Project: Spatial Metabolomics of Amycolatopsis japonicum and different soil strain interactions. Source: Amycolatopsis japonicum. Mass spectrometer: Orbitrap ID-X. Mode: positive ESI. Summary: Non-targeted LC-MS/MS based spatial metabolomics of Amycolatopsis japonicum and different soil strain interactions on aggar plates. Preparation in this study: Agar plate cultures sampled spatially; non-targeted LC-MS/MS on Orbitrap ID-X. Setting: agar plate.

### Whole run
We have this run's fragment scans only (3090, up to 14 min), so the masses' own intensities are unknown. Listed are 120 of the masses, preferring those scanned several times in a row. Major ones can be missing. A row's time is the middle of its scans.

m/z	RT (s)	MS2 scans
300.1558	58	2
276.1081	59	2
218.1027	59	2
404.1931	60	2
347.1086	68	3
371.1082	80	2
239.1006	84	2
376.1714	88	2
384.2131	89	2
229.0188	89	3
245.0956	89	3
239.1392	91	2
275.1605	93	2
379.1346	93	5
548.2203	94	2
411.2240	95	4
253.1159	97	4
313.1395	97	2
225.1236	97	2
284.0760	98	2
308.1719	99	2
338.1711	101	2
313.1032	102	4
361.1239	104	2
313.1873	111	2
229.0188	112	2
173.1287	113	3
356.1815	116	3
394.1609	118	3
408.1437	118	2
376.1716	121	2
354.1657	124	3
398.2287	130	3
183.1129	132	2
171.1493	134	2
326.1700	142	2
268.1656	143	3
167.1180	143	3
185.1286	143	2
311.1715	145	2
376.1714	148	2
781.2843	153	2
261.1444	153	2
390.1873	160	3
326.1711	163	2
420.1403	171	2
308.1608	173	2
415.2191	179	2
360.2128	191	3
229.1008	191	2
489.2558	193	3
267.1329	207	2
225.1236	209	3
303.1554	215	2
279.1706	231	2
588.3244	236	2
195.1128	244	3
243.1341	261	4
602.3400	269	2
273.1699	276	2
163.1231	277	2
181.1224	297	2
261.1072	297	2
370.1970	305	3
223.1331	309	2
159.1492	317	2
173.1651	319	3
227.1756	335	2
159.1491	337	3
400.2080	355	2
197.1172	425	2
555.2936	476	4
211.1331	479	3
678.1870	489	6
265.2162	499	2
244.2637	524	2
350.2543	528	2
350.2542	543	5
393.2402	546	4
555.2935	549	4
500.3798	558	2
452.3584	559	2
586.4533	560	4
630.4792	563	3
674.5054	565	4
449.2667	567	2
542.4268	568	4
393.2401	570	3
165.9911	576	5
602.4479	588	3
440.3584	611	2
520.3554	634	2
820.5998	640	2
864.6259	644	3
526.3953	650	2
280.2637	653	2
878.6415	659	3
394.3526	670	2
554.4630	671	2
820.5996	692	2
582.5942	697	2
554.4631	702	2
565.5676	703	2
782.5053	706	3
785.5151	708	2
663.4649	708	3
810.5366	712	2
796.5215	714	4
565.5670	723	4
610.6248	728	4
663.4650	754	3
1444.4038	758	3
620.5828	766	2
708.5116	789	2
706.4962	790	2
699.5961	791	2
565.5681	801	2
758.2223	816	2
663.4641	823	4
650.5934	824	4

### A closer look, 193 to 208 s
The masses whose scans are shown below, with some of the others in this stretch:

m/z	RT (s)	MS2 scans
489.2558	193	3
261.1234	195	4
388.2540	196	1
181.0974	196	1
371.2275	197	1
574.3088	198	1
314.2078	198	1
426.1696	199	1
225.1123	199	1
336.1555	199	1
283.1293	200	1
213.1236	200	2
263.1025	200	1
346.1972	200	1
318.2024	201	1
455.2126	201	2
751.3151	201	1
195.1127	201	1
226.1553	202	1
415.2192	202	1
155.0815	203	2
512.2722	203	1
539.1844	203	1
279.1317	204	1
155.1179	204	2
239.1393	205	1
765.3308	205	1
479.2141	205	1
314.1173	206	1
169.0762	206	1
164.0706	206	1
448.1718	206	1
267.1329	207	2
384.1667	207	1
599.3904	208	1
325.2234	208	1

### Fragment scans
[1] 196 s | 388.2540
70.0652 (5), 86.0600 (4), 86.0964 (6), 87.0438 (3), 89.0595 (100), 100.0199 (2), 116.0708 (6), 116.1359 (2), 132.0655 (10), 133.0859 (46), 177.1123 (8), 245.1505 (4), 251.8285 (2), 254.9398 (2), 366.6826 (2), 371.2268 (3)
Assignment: Likely Octaethylene glycol, OCCOCCOCCOCCOCCOCCOCCOCCO (C16H34O9, [M+NH4]+). (p = 0.89). Class: Organooxygen compounds.
Structure candidates for C16H34O9 [M+NH4]+, most likely first:
- Octaethylene glycol, OCCOCCOCCOCCOCCOCCOCCOCCO (89%)
- none of these (11%)

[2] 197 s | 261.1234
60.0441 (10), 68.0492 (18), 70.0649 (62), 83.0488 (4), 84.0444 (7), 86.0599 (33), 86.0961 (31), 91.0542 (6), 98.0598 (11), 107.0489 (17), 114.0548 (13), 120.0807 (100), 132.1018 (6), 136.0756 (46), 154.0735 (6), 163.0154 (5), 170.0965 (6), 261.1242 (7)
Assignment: C14H17N2O3+; most likely C14H16N2O3 as [M+H]+. No structure assigned. (p = 0.92) Class: Carboxylic acids and derivatives.

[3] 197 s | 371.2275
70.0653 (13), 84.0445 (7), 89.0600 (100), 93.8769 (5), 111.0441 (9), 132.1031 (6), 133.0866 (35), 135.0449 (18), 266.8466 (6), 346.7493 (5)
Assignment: Comes out with scan 1, and together they fit one molecule, C16H34O9, as [M+NH4]+ there and [M+H]+ here. From this scan alone: Small ions: 111.0441 C6H7O2+, 89.0600 C4H9O2+, 84.0445 C4H6NO+, 70.0653 C4H8N+. Commonly read as 89.0600 (polyethylene glycol unit), though other structures fit.

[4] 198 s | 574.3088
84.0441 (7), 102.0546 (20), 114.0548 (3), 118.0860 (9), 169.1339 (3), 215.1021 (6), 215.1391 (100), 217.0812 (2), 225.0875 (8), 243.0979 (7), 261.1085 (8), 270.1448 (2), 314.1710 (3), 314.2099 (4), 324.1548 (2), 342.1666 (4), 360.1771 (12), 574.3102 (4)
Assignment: Small ions: 118.0860 C5H12NO2+, 102.0546 C4H8NO2+, 84.0441 C4H6NO+.

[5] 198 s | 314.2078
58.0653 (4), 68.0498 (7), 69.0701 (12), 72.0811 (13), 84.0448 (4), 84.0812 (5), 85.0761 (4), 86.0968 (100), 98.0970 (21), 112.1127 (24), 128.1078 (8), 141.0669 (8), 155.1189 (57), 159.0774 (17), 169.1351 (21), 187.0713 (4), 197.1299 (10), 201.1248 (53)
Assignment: Composition C15H28N3O4+; not identified further. Another ion of the same compound would help confirm this. (p = 0.94)

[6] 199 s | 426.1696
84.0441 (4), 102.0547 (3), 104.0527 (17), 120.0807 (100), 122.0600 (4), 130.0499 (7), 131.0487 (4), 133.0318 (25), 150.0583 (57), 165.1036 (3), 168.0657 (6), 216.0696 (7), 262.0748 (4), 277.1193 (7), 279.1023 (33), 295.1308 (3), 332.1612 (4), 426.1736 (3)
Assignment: Fragments: 279.1023 C18H15O3+, 216.0696 C9H14NO3S+, 150.0583 C5H12NO2S+, 133.0318 C5H9O2S+, 120.0807 C8H10N+, 104.0527 C4H10NS+. C19H28N3O6S+; most likely C19H27N3O6S as [M+H]+. No structure assigned. (p = 1.00).
Structure candidates for C19H27N3O6S [M+H]+, most likely first:
- CSCCC(NC(=O)CCC(NC(=O)C(N)Cc1ccccc1)C(=O)O)C(=O)O (in silico) (22%)
- Phe-Glu-Met, CSCCC(NC(=O)C(CCC(=O)O)NC(=O)C(N)Cc1ccccc1)C(=O)O (4%)
- none of these (74%)

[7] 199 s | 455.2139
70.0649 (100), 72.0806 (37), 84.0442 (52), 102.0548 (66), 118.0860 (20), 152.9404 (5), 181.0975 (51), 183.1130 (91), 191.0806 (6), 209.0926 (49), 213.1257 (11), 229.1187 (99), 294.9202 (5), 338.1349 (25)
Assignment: C20H31N4O8+; most likely C20H30N4O8 as [M+H]+. No structure assigned. (p = 0.87). Class: Polypeptides.
Structure candidates for C20H32N4O9 [M+H-H2O]+, most likely first:
- CC(C)C(NC(=O)C(CCC(=O)O)NC(=O)C1CCCN1C(=O)C(N)CCC(=O)O)C(=O)O (in silico) (10%)
- none of these (90%)

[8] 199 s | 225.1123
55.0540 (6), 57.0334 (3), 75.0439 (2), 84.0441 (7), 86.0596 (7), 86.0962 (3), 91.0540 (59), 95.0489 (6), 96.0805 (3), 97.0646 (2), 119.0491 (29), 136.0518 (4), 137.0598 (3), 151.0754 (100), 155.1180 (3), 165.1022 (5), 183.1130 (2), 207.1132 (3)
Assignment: C12H17O4+; most likely C12H16O4 as [M+H]+. No structure assigned. (p = 0.86). Class: Phenols.
Structure candidates for C12H16O4 [M+H]+, most likely first:
- 2-(4-hydroxy-3-methoxyphenyl)ethyl propanoate, CCC(=O)OCCc1ccc(O)c(OC)c1 (24%)
- none of these (76%)

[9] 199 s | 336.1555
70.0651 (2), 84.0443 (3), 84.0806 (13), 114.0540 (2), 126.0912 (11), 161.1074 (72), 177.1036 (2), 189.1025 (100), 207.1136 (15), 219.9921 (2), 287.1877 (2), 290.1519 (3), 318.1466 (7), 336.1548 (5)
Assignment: Neutral losses: C5H7NO3 to 207.1136. C16H22N3O5+; most likely C16H21N3O5 as [M+H]+. No structure assigned. (p = 0.73) Class: Carboxylic acids and derivatives.

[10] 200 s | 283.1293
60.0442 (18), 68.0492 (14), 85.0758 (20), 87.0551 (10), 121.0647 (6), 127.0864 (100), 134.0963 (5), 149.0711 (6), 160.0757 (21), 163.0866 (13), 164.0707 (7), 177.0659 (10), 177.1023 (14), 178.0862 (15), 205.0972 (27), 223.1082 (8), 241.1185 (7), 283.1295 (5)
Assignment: Peaks explained: 205.0972 C11H13N2O2+, 127.0864 C6H11N2O+. Composition C13H19N2O5+; not identified further. (p = 0.99)

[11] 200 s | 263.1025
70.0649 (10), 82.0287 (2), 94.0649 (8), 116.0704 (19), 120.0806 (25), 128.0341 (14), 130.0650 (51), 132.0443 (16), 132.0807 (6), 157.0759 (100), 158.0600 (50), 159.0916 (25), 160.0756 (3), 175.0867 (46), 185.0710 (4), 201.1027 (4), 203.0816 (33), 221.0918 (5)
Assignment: Peaks explained: 175.0867 C10H11N2O+, 158.0600 C10H8NO+, 157.0759 C10H9N2+, 130.0650 C9H8N+. C13H15N2O4+; most likely C13H14N2O4 as [M+H]+. No structure assigned. (p = 0.98). Class: Indoles and derivatives.
Structure candidates for C13H14N2O4 [M+H]+, most likely first:
- CC(=O)N1C(C(=O)O)CC2(O)c3ccccc3NC12 (33%)
- 2-acetamido-3-(2-oxo-1,3-dihydroindol-3-yl)propanoic acid, CC(=O)NC(CC1C(=O)Nc2ccccc21)C(=O)O (3%)
- CC(=O)N1c2ccccc2C2(O)CC(C(=O)O)NC12 (in silico) (3%)
- none of these (61%)

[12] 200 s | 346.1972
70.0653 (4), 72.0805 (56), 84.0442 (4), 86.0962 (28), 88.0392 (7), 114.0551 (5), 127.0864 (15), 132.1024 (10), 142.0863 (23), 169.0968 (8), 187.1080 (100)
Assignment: [M+H]+ of C15H27N3O6; a weak lead is Asp-Val-Leu, CC(C)CC(NC(=O)C(NC(=O)C(N)CC(=O)O)C(C)C)C(=O)O or something close to it. (p = 0.50).
Structure candidates for C15H27N3O6 [M+H]+, most likely first:
- Asp-Val-Leu, CC(C)CC(NC(=O)C(NC(=O)C(N)CC(=O)O)C(C)C)C(=O)O (17%)
- Asp-Val-Ile, CCC(C)C(NC(=O)C(NC(=O)C(N)CC(=O)O)C(C)C)C(=O)O (8%)
- none of these (75%)

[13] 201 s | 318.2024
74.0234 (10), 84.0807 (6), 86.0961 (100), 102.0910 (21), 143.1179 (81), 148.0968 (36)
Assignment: C14H28N3O5+; most likely C14H27N3O5 as [M+H]+. No structure assigned. (p = 0.86)

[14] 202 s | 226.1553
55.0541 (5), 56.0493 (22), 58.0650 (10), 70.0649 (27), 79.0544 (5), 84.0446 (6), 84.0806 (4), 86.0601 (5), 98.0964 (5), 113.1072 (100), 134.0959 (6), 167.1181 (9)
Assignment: Composition C11H20N3O2+; not identified further. (p = 0.98)

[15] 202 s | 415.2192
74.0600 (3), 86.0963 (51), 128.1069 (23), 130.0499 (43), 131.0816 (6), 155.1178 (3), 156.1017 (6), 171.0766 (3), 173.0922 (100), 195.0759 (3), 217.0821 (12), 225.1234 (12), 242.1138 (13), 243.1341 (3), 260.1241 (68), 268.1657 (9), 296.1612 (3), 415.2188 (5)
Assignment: Composition C18H31N4O7+; not identified further. (p = 0.99)

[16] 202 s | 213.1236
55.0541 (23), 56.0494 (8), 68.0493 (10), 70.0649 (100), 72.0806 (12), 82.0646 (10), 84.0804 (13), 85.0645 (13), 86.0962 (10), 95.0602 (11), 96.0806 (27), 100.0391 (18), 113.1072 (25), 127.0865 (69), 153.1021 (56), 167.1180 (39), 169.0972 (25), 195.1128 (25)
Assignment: Peaks explained: 195.1128 C10H15N2O2+, 167.1180 C9H15N2O+, 153.1021 C8H13N2O+, 127.0865 C6H11N2O+, 96.0806 C6H10N+, 70.0649 C4H8N+. Composition C10H17N2O3+; not identified further. (p = 0.98)

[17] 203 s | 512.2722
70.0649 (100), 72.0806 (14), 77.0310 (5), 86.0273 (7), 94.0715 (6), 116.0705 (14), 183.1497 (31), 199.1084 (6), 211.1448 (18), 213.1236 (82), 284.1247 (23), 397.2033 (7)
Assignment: Ion formula probably C23H38N5O8+. Another ion of the same compound would help confirm this. (p = 0.74)

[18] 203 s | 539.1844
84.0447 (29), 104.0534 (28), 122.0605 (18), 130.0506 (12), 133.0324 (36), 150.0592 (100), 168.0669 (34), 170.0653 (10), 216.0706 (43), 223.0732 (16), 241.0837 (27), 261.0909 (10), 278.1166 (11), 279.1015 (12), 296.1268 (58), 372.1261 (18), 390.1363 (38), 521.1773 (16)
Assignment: C20H35N4O9S2+; most likely C20H34N4O9S2 as [M+H]+. No structure assigned. (p = 0.98). Class: Carboxylic acids and derivatives.
Structure candidates for C20H34N4O9S2 [M+H]+, most likely first:
- CSCCC(NC(=O)CCC(N)C(=O)NC(CCC(=O)NC(CCSC)C(=O)O)C(=O)O)C(=O)O (in silico) (20%)
- none of these (80%)

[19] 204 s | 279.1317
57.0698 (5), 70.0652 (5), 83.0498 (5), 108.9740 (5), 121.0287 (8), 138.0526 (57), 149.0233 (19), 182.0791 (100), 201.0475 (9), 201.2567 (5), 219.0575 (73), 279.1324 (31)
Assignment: C12H20N2NaO4+; most likely C12H20N2O4 as [M+Na]+. No structure assigned. (p = 0.98). Class: Carboxylic acids and derivatives.
Structure candidates for C12H20N2O4 [M+Na]+, most likely first:
- CC(=O)NC(C(=O)N1CCCC1C(=O)O)C(C)C (26%)
- none of these (74%)

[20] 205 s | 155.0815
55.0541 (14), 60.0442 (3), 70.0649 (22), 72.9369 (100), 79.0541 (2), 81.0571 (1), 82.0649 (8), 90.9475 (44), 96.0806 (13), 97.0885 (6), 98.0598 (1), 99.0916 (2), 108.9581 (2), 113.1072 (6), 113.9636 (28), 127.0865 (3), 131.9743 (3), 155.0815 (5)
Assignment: Ion formula probably C7H11N2O2+. Much of the strong signal is not assigned to this ion.

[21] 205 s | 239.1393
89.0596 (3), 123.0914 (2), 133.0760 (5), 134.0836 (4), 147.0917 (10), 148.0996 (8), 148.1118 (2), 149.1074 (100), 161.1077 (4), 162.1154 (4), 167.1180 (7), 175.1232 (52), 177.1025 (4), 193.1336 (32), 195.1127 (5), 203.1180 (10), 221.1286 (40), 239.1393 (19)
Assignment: C12H19N2O3+; most likely C12H18N2O3 as [M+H]+. No structure assigned. (p = 0.93)

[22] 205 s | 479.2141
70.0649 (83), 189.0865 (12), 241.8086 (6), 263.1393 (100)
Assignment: Composition C22H31N4O8+; not identified further. (p = 0.96)

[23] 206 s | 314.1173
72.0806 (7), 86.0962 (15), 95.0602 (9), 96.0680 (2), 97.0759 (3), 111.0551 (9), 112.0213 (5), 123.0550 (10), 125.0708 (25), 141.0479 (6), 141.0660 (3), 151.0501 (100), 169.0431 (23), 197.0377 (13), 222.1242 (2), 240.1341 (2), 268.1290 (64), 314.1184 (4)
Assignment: Ion formula probably C13H20N3O4S+. (p = 0.53)

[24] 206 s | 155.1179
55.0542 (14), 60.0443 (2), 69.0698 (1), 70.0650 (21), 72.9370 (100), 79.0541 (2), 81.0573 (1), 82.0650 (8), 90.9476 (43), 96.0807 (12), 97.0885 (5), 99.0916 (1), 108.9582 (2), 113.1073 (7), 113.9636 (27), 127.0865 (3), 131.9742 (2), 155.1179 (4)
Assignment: Ion formula probably C8H15N2O+. Much of the strong signal is not assigned to this ion.

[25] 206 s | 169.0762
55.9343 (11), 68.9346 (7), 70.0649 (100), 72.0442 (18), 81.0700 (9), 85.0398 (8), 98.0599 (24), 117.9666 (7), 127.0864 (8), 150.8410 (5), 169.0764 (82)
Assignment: Composition C11H9N2+; not identified further.

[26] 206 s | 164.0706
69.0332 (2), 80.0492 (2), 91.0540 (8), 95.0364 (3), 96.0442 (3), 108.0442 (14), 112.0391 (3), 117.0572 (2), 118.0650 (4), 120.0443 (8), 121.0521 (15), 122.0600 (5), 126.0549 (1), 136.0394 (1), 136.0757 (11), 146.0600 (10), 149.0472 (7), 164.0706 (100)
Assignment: Composition C9H10NO2+; not identified further. (p = 1.00)

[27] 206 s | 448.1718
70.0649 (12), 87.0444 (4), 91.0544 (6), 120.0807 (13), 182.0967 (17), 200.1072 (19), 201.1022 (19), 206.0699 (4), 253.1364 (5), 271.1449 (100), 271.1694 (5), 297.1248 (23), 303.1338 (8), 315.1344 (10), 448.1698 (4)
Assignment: Small ions: 120.0807 C8H10N+, 91.0544 C7H7+, 70.0649 C4H8N+.

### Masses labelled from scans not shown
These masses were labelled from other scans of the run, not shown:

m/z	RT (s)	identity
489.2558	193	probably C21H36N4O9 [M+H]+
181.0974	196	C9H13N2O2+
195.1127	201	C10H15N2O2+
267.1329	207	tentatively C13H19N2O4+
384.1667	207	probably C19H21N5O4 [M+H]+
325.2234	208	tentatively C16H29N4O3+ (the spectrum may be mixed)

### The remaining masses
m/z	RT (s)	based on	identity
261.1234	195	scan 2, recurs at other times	probably C14H16N2O3 [M+H]+ (perhaps background, or a peak's tail)
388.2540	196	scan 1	likely Octaethylene glycol, C16H34O9 [M+NH4]+, usually a lab contaminant
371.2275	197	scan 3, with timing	probably [M+H]+ of the molecule that gives 388.2540 (likely Octaethylene glycol), usually a lab contaminant
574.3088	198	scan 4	no label
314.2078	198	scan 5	probably C15H28N3O4+
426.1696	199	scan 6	probably C19H27N3O6S [M+H]+
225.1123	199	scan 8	probably C12H16O4 [M+H]+
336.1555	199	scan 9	probably C16H21N3O5 [M+H]+
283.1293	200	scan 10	C13H19N2O5+
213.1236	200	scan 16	C10H17N2O3+
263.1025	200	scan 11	probably C13H14N2O4 [M+H]+
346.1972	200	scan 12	tentatively Asp-Val-Leu or an isomer, C15H27N3O6 [M+H]+
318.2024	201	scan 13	probably C14H27N3O5 [M+H]+
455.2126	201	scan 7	probably C20H30N4O8 [M+H]+
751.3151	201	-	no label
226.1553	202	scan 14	C11H20N3O2+
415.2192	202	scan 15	C18H31N4O7+
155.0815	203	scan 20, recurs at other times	tentatively C7H11N2O2+ (the spectrum may be mixed) (perhaps background, or a peak's tail)
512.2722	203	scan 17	tentatively C23H38N5O8+
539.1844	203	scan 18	probably C20H34N4O9S2 [M+H]+
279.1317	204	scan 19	probably C12H20N2O4 [M+Na]+
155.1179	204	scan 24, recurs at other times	tentatively C8H15N2O+ (the spectrum may be mixed) (perhaps background, or a peak's tail)
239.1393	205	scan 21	probably C12H18N2O3 [M+H]+
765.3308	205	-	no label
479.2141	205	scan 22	C22H31N4O8+
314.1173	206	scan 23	tentatively C13H20N3O4S+
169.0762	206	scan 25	probably C11H9N2+
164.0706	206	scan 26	C9H10NO2+
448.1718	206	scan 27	no label
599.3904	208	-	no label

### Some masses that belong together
- At 196 s, 2 masses probably come from one molecule, likely Octaethylene glycol (C16H34O9), usually a lab contaminant: 388.2540 [M+NH4]+ and 371.2275 [M+H]+.